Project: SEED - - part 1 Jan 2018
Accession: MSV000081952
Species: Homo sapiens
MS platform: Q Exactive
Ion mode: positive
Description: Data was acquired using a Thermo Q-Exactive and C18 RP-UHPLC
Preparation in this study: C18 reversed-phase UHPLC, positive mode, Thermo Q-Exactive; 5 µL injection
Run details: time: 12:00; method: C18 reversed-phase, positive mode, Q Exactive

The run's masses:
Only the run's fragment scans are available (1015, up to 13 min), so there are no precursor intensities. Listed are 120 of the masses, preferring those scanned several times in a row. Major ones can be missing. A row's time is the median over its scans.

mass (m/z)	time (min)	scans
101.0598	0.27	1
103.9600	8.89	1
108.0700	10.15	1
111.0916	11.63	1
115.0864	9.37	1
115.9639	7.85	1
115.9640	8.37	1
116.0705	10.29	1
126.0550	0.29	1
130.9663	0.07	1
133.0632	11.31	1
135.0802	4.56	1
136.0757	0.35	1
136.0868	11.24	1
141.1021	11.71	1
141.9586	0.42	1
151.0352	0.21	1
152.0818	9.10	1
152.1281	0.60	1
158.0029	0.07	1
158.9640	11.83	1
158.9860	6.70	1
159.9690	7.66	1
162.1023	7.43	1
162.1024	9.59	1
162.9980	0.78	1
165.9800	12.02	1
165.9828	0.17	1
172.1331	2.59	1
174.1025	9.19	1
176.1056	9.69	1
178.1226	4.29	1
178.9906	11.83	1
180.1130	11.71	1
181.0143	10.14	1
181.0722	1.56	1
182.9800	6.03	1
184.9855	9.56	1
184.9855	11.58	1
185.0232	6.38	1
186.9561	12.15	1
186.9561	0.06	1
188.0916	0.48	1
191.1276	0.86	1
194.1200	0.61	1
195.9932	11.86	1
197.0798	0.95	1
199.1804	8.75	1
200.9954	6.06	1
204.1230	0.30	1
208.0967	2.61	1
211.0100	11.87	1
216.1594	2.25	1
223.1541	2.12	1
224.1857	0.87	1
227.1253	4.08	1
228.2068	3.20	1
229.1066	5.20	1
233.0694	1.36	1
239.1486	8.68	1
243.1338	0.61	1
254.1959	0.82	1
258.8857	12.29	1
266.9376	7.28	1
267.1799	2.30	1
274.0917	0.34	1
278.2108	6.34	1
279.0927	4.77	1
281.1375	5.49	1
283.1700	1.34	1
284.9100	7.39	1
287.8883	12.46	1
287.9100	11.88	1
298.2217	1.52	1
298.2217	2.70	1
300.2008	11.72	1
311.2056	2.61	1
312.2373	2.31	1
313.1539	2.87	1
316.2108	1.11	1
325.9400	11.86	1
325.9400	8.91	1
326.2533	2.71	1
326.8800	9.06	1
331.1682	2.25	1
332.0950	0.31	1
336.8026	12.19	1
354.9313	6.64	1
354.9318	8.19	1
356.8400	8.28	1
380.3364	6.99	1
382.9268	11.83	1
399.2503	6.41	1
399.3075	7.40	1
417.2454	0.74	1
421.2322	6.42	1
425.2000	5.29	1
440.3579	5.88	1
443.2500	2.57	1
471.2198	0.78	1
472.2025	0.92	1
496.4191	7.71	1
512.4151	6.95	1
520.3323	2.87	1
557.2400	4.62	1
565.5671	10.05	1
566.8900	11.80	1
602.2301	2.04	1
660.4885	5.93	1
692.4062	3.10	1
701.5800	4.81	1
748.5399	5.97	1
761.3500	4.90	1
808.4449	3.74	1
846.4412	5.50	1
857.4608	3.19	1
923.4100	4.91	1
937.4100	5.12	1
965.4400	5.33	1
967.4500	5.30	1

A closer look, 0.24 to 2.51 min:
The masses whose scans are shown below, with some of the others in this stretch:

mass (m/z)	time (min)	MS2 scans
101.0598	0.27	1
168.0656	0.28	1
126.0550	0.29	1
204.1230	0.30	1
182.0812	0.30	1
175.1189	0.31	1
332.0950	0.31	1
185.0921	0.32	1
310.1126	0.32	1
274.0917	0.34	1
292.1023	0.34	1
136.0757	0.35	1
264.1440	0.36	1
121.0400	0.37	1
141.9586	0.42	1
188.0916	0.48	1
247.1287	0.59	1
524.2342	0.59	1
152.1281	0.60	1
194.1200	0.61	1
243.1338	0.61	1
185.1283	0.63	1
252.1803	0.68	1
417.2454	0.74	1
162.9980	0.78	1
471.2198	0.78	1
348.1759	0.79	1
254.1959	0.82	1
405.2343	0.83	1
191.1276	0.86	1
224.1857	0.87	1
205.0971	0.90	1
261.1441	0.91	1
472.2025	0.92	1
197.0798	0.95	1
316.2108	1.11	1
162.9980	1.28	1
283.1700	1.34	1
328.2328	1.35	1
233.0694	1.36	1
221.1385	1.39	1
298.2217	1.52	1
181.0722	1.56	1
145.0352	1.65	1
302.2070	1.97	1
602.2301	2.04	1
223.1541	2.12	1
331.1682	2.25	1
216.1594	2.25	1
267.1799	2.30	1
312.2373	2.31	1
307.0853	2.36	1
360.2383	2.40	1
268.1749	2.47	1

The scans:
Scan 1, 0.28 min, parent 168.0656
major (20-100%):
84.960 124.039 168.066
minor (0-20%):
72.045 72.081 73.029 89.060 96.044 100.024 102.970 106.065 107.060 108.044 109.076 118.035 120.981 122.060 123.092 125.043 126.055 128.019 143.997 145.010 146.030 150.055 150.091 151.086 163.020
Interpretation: The ion is C8H10NO3+.
Peak formulas, by exact mass:
  72.045 = C3H6NO+ (C5H4O2 lost)
  73.029 = C3H5O2+ (C5H5NO lost)
  96.044 = C5H6NO+ (C3H4O2 lost)
  108.044 = C6H6NO+ (C2H4O2 lost)
  122.060 = C7H8NO+ (CH2O2 lost)
  124.039 = C6H6NO2+ (C2H4O lost)
  150.055 = C8H8NO2+ (H2O lost)
  168.066 = C8H10NO3+ precursor

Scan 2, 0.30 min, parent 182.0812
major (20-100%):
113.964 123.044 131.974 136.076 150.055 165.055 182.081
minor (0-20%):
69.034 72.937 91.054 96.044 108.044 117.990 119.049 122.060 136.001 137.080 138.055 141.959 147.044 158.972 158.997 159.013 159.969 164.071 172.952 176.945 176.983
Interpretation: The ion is C9H12NO3+.
Peak formulas, by exact mass:
  69.034 = C4H5O+
  91.054 = C7H7+ (C2H5NO3 lost)
  108.044 = C6H6NO+ (C3H6O2 lost)
  119.049 = C8H7O+ (CH5NO2 lost)
  122.060 = C7H8NO+ (C2H4O2 lost)
  123.044 = C7H7O2+ (C2H5NO lost)
  136.076 = C8H10NO+ (CH2O2 lost)
  138.055 = C7H8NO2+ (C2H4O lost)
  147.044 = C9H7O2+ (H2O + NH3 lost)
  150.055 = C8H8NO2+ (CH4O lost)
  164.071 = C9H10NO2+ (H2O lost)
  165.055 = C9H9O3+ (NH3 lost)
  182.081 = C9H12NO3+ precursor

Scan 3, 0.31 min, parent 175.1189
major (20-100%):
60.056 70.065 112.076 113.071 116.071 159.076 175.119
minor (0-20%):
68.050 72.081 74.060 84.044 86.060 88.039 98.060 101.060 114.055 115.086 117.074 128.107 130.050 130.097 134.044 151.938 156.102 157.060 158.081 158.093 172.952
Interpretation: Likely Arginine, NC(N)=NCCCC(N)C(=O)O (C6H14N4O2, [M+H]+). Likely class: Carboxylic acids and derivatives.
Possible structures for C6H14N4O2 [M+H]+ (probability):
  0.89 Arginine, NC(N)=NCCCC(N)C(=O)O
  0.11 none of these
Peak formulas, by exact mass:
  68.050 = C4H6N+
  70.065 = C4H8N+
  72.081 = C4H10N+
  74.060 = C3H8NO+
  84.044 = C4H6NO+ (C2H9N3O lost)
  86.060 = C4H8NO+ (C2H7N3O lost)
  88.039 = C3H6NO2+ (C3H9N3 lost)
  98.060 = C5H8NO+ (CH7N3O lost)
  113.071 = C5H9N2O+ (CH6N2O lost)
  114.055 = C5H8NO2+ (CH7N3 lost)
  115.086 = C5H11N2O+ (CH4N2O lost)
  116.071 = C5H10NO2+ (*CCCC(N)C(=O)O)
  130.097 = C5H12N3O+ (CH3NO lost)
  158.093 = C6H12N3O2+ (NH3 lost)
  175.119 = C6H15N4O2+ precursor

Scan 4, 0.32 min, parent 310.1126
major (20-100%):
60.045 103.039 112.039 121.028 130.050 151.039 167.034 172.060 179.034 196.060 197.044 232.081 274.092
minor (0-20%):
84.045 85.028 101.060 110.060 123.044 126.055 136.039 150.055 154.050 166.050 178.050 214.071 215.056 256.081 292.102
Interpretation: Level 2: N-acetylneuraminate | C11H19NO9 | [M+H]+ | C(O)(C(O)CO)C1OC(O)(C(=O)O)CC(O)C1N=C(C)O The spectrum does not separate it from Aceneuramic acid (CC(=O)NC(C(O)CC(=O)C(=O)O)C(O)C(O)C(O)CO).
Peak formulas, by exact mass:
  60.045 = C2H6NO+
  84.045 = C4H6NO+
  85.028 = C4H5O2+
  103.039 = C4H7O3+
  110.060 = C6H8NO+
  112.039 = C5H6NO2+
  121.028 = C7H5O2+
  123.044 = C7H7O2+
  126.055 = C6H8NO2+
  130.050 = C5H8NO3+
  136.039 = C7H6NO2+
  150.055 = C8H8NO2+
  151.039 = C8H7O3+
  154.050 = C7H8NO3+
  166.050 = C8H8NO3+
  167.034 = C8H7O4+
  172.060 = C7H10NO4+
  178.050 = C9H8NO3+
  179.034 = C9H7O4+
  196.060 = C9H10NO4+
  197.044 = C9H9O5+
  214.071 = C9H12NO5+
  215.056 = C9H11O6+
  232.081 = C9H14NO6+ (C2H6O3 lost)
  256.081 = C11H14NO6+ (3 H2O lost)
  274.092 = C11H16NO7+ (2 H2O lost)
  292.102 = C11H18NO8+ (H2O lost)

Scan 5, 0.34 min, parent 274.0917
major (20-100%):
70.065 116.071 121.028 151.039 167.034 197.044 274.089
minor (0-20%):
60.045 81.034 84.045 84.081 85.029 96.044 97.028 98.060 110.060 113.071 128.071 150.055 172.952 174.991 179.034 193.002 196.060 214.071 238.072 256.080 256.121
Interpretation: Appears at about the same time as scan 4, and together they fit one molecule, C11H19NO9, as [M+H]+ there and [M+H-2H2O]+ here. The ion is then C11H16NO7+.
Peak formulas, by exact mass:
  60.045 = C2H6NO+
  70.065 = C4H8N+
  81.034 = C5H5O+
  84.045 = C4H6NO+
  84.081 = C5H10N+
  85.029 = C4H5O2+
  96.044 = C5H6NO+
  97.028 = C5H5O2+
  98.060 = C5H8NO+
  110.060 = C6H8NO+
  116.071 = C5H10NO2+
  121.028 = C7H5O2+
  128.071 = C6H10NO2+
  150.055 = C8H8NO2+
  151.039 = C8H7O3+
  167.034 = C8H7O4+
  179.034 = C9H7O4+
  196.060 = C9H10NO4+ (C2H6O3 lost)
  197.044 = C9H9O5+ (C2H7NO2 lost)
  214.071 = C9H12NO5+ (C2H4O2 lost)
  238.072 = C11H12NO5+ (2 H2O lost)
  274.089 = C11H16NO7+ precursor

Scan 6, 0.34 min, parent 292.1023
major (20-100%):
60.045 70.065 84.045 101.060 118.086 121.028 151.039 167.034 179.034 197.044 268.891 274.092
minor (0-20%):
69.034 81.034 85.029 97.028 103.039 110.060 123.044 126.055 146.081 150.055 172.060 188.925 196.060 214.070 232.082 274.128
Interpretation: Appears at about the same time as scan 4, and the two masses fit one molecule, C11H19NO9, as [M+H]+ there and [M+H-H2O]+ here. So this ion is probably C11H18NO8+.
Peak formulas, by exact mass:
  60.045 = C2H6NO+
  69.034 = C4H5O+
  70.065 = C4H8N+
  81.034 = C5H5O+
  84.045 = C4H6NO+
  85.029 = C4H5O2+
  97.028 = C5H5O2+
  101.060 = C5H9O2+
  103.039 = C4H7O3+
  110.060 = C6H8NO+
  118.086 = C5H12NO2+
  121.028 = C7H5O2+
  123.044 = C7H7O2+
  126.055 = C6H8NO2+
  146.081 = C6H12NO3+
  150.055 = C8H8NO2+
  151.039 = C8H7O3+
  167.034 = C8H7O4+
  172.060 = C7H10NO4+
  179.034 = C9H7O4+
  196.060 = C9H10NO4+
  197.044 = C9H9O5+
  214.070 = C9H12NO5+ (C2H6O3 lost)
  232.082 = C9H14NO6+ (C2H4O2 lost)
  274.092 = C11H16NO7+ (H2O lost)

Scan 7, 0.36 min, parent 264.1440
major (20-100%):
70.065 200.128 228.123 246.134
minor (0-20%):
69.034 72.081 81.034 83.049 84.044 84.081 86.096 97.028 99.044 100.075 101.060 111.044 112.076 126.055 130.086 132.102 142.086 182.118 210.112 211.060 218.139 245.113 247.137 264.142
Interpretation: C11H22NO6+; most likely C11H21NO6 as [M+H]+. No structure assigned.
Peak formulas, by exact mass:
  70.065 = C4H8N+
  72.081 = C4H10N+
  83.049 = C5H7O+
  84.044 = C4H6NO+
  84.081 = C5H10N+
  86.096 = C5H12N+
  100.075 = C5H10NO+
  101.060 = C5H9O2+
  111.044 = C6H7O2+
  112.076 = C6H10NO+
  130.086 = C6H12NO2+
  142.086 = C7H12NO2+
  182.118 = C10H16NO2+
  200.128 = C10H18NO3+ (CH2O2 + H2O lost)
  210.112 = C11H16NO3+ (3 H2O lost)
  218.139 = C10H20NO4+ (CH2O2 lost)
  228.123 = C11H18NO4+ (2 H2O lost)
  246.134 = C11H20NO5+ (H2O lost)
  264.142 = C11H22NO6+ precursor

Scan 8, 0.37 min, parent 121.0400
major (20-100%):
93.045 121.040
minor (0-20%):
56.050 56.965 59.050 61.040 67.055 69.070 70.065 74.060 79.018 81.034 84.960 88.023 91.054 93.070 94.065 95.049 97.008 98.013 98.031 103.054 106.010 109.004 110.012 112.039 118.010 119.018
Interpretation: The ion is C6H5N2O+. A better scan would help confirm this.

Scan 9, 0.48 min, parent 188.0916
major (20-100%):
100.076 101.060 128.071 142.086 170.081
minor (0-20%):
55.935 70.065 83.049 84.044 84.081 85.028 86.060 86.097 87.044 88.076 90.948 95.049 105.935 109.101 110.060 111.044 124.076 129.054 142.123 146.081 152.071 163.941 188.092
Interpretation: C8H14NO4+; most likely C8H13NO4 as [M+H]+. No structure assigned.
Peak formulas, by exact mass:
  70.065 = C4H8N+
  83.049 = C5H7O+
  84.044 = C4H6NO+
  84.081 = C5H10N+
  85.028 = C4H5O2+
  86.060 = C4H8NO+
  86.097 = C5H12N+
  87.044 = C4H7O2+
  88.076 = C4H10NO+
  95.049 = C6H7O+ (C2H7NO3 lost)
  100.076 = C5H10NO+ (C3H4O3 lost)
  101.060 = C5H9O2+ (C3H5NO2 lost)
  110.060 = C6H8NO+ (C2H6O3 lost)
  111.044 = C6H7O2+ (C2H7NO2 lost)
  124.076 = C7H10NO+ (CH2O2 + H2O lost)
  128.071 = C6H10NO2+ (C2H4O2 lost)
  129.054 = C6H9O3+ (C2H5NO lost)
  142.086 = C7H12NO2+ (CH2O2 lost)
  146.081 = C6H12NO3+ (C2H2O lost)
  152.071 = C8H10NO2+ (2 H2O lost)
  170.081 = C8H12NO3+ (H2O lost)
  188.092 = C8H14NO4+ precursor

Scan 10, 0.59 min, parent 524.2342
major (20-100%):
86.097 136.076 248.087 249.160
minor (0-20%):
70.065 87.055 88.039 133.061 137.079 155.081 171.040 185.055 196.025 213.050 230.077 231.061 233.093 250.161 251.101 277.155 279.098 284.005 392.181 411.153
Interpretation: C23H34N5O9+; most likely C23H33N5O9 as [M+H]+. No structure assigned. Likely class: Polypeptides.
Peak formulas, by exact mass:
  70.065 = C4H8N+
  86.097 = C5H12N+
  88.039 = C3H6NO2+
  133.061 = C4H9N2O3+
  136.076 = C8H10NO+
  213.050 = C8H9N2O5+
  231.061 = C8H11N2O6+
  248.087 = C8H14N3O6+
  249.160 = C14H21N2O2+
  277.155 = C15H21N2O3+
  279.098 = C13H15N2O5+
  392.181 = C19H26N3O6+

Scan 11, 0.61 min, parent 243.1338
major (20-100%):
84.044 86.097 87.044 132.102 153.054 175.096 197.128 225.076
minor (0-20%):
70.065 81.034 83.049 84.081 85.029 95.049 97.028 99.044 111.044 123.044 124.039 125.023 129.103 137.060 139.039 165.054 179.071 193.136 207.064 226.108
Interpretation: C11H19N2O4+; most likely C11H18N2O4 as [M+H]+. No structure assigned.
Peak formulas, by exact mass:
  70.065 = C4H8N+
  81.034 = C5H5O+
  83.049 = C5H7O+
  84.044 = C4H6NO+
  84.081 = C5H10N+
  85.029 = C4H5O2+
  86.097 = C5H12N+
  87.044 = C4H7O2+
  95.049 = C6H7O+
  97.028 = C5H5O2+
  99.044 = C5H7O2+
  111.044 = C6H7O2+
  123.044 = C7H7O2+
  124.039 = C6H6NO2+
  125.023 = C6H5O3+
  129.103 = C6H13N2O+
  132.102 = C6H14NO2+
  137.060 = C8H9O2+
  139.039 = C7H7O3+
  153.054 = C8H9O3+ (C3H10N2O lost)
  165.054 = C9H9O3+
  175.096 = C8H15O4+ (C3H4N2 lost)
  179.071 = C10H11O3+
  197.128 = C10H17N2O2+ (CH2O2 lost)
  226.108 = C11H16NO4+ (NH3 lost)

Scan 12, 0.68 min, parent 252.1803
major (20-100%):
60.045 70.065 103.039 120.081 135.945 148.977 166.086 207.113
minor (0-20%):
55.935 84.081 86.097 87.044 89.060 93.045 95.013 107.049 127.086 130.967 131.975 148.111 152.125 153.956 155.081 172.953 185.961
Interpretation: Low-mass fragments fit 127.086 C6H11N2O+, 89.060 C4H9O2+, 86.097 C5H12N+, 60.045 C2H6NO+.

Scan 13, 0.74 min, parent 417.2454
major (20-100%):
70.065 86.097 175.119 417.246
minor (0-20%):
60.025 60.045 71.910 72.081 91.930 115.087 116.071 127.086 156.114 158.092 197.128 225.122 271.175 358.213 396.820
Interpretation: C17H33N6O6+; most likely C17H32N6O6 as [M+H]+. No structure assigned. Likely class: Polypeptides.
Peak formulas, by exact mass:
  60.045 = C2H6NO+
  70.065 = C4H8N+
  72.081 = C4H10N+
  86.097 = C5H12N+
  115.087 = C5H11N2O+
  116.071 = C5H10NO2+
  127.086 = C6H11N2O+
  156.114 = C7H14N3O+
  158.092 = C6H12N3O2+
  175.119 = C6H15N4O2+
  197.128 = C10H17N2O2+
  417.246 = C17H33N6O6+ precursor

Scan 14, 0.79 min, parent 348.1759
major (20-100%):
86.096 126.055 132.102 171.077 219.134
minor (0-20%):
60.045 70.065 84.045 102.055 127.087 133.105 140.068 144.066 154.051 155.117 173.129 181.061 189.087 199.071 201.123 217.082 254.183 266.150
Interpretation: C14H26N3O7+; most likely C14H25N3O7 as [M+H]+. No structure assigned.
Possible structures for C14H25N3O7 [M+H]+ (probability):
  0.10 Glu-Ser-Leu, CC(C)CC(NC(=O)C(CO)NC(=O)C(N)CCC(=O)O)C(=O)O
  0.04 Glu-Ser-Ile, CCC(C)C(NC(=O)C(CO)NC(=O)C(N)CCC(=O)O)C(=O)O
  0.86 none of these
Peak formulas, by exact mass:
  60.045 = C2H6NO+
  70.065 = C4H8N+
  84.045 = C4H6NO+
  86.096 = C5H12N+
  102.055 = C4H8NO2+
  126.055 = C6H8NO2+
  132.102 = C6H14NO2+
  154.051 = C7H8NO3+
  171.077 = C7H11N2O3+
  173.129 = C8H17N2O2+
  189.087 = C7H13N2O4+
  199.071 = C8H11N2O4+
  201.123 = C9H17N2O3+
  217.082 = C8H13N2O5+
  219.134 = C9H19N2O4+

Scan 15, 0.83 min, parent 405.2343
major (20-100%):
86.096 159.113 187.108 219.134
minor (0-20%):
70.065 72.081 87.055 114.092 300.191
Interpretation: C17H33N4O7+; most likely C17H32N4O7 as [M+H]+. No structure assigned. Likely class: Polypeptides.
Possible structures for C17H32N4O7 [M+H]+ (probability):
  0.44 CC(C)CC(NC(=O)C(NC(=O)C(N)CO)C(C)C)C(=O)NC(CO)C(=O)O
  0.04 CCC(C)C(NC(=O)C(NC(=O)C(N)CO)C(C)C)C(=O)NC(CO)C(=O)O (in silico)
  0.52 none of these
Peak formulas, by exact mass:
  70.065 = C4H8N+
  72.081 = C4H10N+
  86.096 = C5H12N+
  159.113 = C7H15N2O2+
  187.108 = C8H15N2O3+
  219.134 = C9H19N2O4+

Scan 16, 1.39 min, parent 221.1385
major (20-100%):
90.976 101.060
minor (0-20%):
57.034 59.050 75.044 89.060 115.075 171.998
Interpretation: C10H21O5+; most likely C10H20O5 as [M+H]+. No structure assigned.
Possible structures for C10H20O5 [M+H]+ (probability):
  0.07 2-[2-(2-methoxyethoxy)ethoxy]ethyl propanoate, CCC(=O)OCCOCCOCCOC
  0.05 1-[2-[2-(2-methoxyethoxy)ethoxy]ethoxy]propan-2-one, COCCOCCOCCOCC(C)=O (in silico)
  0.88 none of these
Peak formulas, by exact mass:
  57.034 = C3H5O+
  59.050 = C3H7O+
  75.044 = C3H7O2+
  89.060 = C4H9O2+
  101.060 = C5H9O2+
  115.075 = C6H11O2+

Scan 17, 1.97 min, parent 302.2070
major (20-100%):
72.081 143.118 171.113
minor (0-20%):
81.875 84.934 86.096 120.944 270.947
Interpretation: C14H28N3O4+; most likely C14H27N3O4 as [M+H]+. No structure assigned.
Possible structures for C14H27N3O4 [M+H]+ (probability):
  0.17 Ala-Val-Ile, CCC(C)C(NC(=O)C(NC(=O)C(C)N)C(C)C)C(=O)O
  0.12 Ala-Val-Leu, CC(C)CC(NC(=O)C(NC(=O)C(C)N)C(C)C)C(=O)O
  0.71 none of these
Peak formulas, by exact mass:
  72.081 = C4H10N+
  86.096 = C5H12N+
  143.118 = C7H15N2O+
  171.113 = C8H15N2O2+

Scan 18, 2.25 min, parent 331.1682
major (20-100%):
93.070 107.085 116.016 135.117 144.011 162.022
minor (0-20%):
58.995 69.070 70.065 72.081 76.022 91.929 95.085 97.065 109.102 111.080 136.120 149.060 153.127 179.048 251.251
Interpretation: The ion is C15H27N2O4S+. Likely class: Carboxylic acids and derivatives.
Peak formulas, by exact mass:
  76.022 = C2H6NS+
  93.070 = C7H9+
  95.085 = C7H11+
  107.085 = C8H11+
  109.102 = C8H13+
  116.016 = C4H6NOS+
  135.117 = C10H15+
  144.011 = C5H6NO2S+
  153.127 = C10H17O+
  162.022 = C5H8NO3S+

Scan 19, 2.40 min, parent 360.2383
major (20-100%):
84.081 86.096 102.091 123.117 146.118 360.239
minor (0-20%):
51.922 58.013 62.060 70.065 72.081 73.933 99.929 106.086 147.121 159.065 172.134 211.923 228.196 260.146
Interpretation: C18H34NO6+; most likely C18H33NO6 as [M+H]+. No structure assigned.
Possible structures for C18H33NO6 [M+H]+ (probability):
  0.04 COC(=O)CCC(=O)OC1CC(C)(C)N(OCC(C)(C)O)C(C)(C)C1
  0.03 CC(C)(O)CON1C(C)(C)CC(OC(=O)CCCC(=O)O)CC1(C)C
  0.03 CC1(C)CC(O)CC(C)(C)N1CCOCCOC(=O)CCCC(=O)O (in silico)
  0.90 none of these
Peak formulas, by exact mass:
  62.060 = C2H8NO+
  70.065 = C4H8N+
  72.081 = C4H10N+
  84.081 = C5H10N+
  86.096 = C5H12N+
  102.091 = C5H12NO+
  106.086 = C4H12NO2+
  123.117 = C9H15+
  146.118 = C7H16NO2+
  159.065 = C7H11O4+
  172.134 = C9H18NO2+
  228.196 = C13H26NO2+
  360.239 = C18H34NO6+ precursor

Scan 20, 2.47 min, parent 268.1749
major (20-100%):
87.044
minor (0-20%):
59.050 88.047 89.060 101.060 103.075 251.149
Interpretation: Ion formula probably C11H26NO6+.
Peak formulas, by exact mass:
  59.050 = C3H7O+
  87.044 = C4H7O2+
  89.060 = C4H9O2+
  101.060 = C5H9O2+
  103.075 = C5H11O2+

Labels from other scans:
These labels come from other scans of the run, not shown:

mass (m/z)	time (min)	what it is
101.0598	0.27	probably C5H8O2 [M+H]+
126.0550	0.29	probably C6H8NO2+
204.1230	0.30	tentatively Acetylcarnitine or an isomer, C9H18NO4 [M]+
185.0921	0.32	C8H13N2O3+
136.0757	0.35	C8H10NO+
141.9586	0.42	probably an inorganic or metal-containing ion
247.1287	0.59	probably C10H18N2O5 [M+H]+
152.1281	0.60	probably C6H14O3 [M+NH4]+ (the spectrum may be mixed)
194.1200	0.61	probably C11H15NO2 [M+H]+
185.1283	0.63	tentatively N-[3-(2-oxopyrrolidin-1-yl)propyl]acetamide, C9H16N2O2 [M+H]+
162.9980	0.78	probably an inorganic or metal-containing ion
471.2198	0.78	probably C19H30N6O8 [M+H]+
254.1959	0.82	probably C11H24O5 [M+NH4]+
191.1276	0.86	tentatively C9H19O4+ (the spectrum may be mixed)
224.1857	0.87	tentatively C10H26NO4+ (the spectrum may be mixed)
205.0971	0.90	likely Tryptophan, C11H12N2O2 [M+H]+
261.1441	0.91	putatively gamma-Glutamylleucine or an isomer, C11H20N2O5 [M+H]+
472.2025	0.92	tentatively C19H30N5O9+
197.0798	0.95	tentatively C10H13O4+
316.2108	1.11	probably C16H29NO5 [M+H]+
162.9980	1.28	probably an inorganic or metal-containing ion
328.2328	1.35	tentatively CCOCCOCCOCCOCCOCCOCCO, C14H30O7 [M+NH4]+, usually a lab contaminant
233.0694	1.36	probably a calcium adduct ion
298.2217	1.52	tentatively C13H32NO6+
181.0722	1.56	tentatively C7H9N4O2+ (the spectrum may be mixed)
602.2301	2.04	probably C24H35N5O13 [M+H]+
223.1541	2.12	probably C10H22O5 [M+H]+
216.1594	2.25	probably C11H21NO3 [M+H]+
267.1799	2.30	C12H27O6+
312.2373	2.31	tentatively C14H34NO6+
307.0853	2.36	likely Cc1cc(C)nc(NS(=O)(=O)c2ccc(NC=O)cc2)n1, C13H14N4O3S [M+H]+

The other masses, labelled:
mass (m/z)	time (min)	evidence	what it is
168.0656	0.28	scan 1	C8H10NO3+
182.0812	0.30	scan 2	C9H12NO3+
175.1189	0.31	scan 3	likely Arginine, C6H14N4O2 [M+H]+
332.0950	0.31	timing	probably [M+Na]+ of the molecule that gives 310.1126 (putatively N-acetylneuraminate or an isomer)
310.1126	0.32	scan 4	putatively N-acetylneuraminate or an isomer, C11H19NO9 [M+H]+
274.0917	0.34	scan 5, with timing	probably [M+H-2H2O]+ of the molecule that gives 310.1126 (putatively N-acetylneuraminate or an isomer)
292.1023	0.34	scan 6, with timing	probably [M+H-H2O]+ of the molecule that gives 310.1126 (putatively N-acetylneuraminate or an isomer)
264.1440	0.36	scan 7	probably C11H21NO6 [M+H]+
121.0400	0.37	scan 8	probably C6H5N2O+
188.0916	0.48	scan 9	probably C8H13NO4 [M+H]+
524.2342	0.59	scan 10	probably C23H33N5O9 [M+H]+
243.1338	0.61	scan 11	probably C11H18N2O4 [M+H]+
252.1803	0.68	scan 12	unknown
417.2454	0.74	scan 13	probably C17H32N6O6 [M+H]+
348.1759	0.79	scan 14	probably C14H25N3O7 [M+H]+
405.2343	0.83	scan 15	probably C17H32N4O7 [M+H]+
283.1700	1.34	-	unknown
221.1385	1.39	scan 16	probably C10H20O5 [M+H]+
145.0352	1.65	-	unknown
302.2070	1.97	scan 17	probably C14H27N3O4 [M+H]+
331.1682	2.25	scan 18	C15H27N2O4S+
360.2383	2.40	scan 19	probably C18H33NO6 [M+H]+
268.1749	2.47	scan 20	tentatively C11H26NO6+

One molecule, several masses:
- At 0.32 min, 4 masses probably come from one molecule, putatively N-acetylneuraminate or an isomer (C11H19NO9): 310.1126 [M+H]+, 332.0950 [M+Na]+, 292.1023 [M+H-H2O]+ and 274.0917 [M+H-2H2O]+.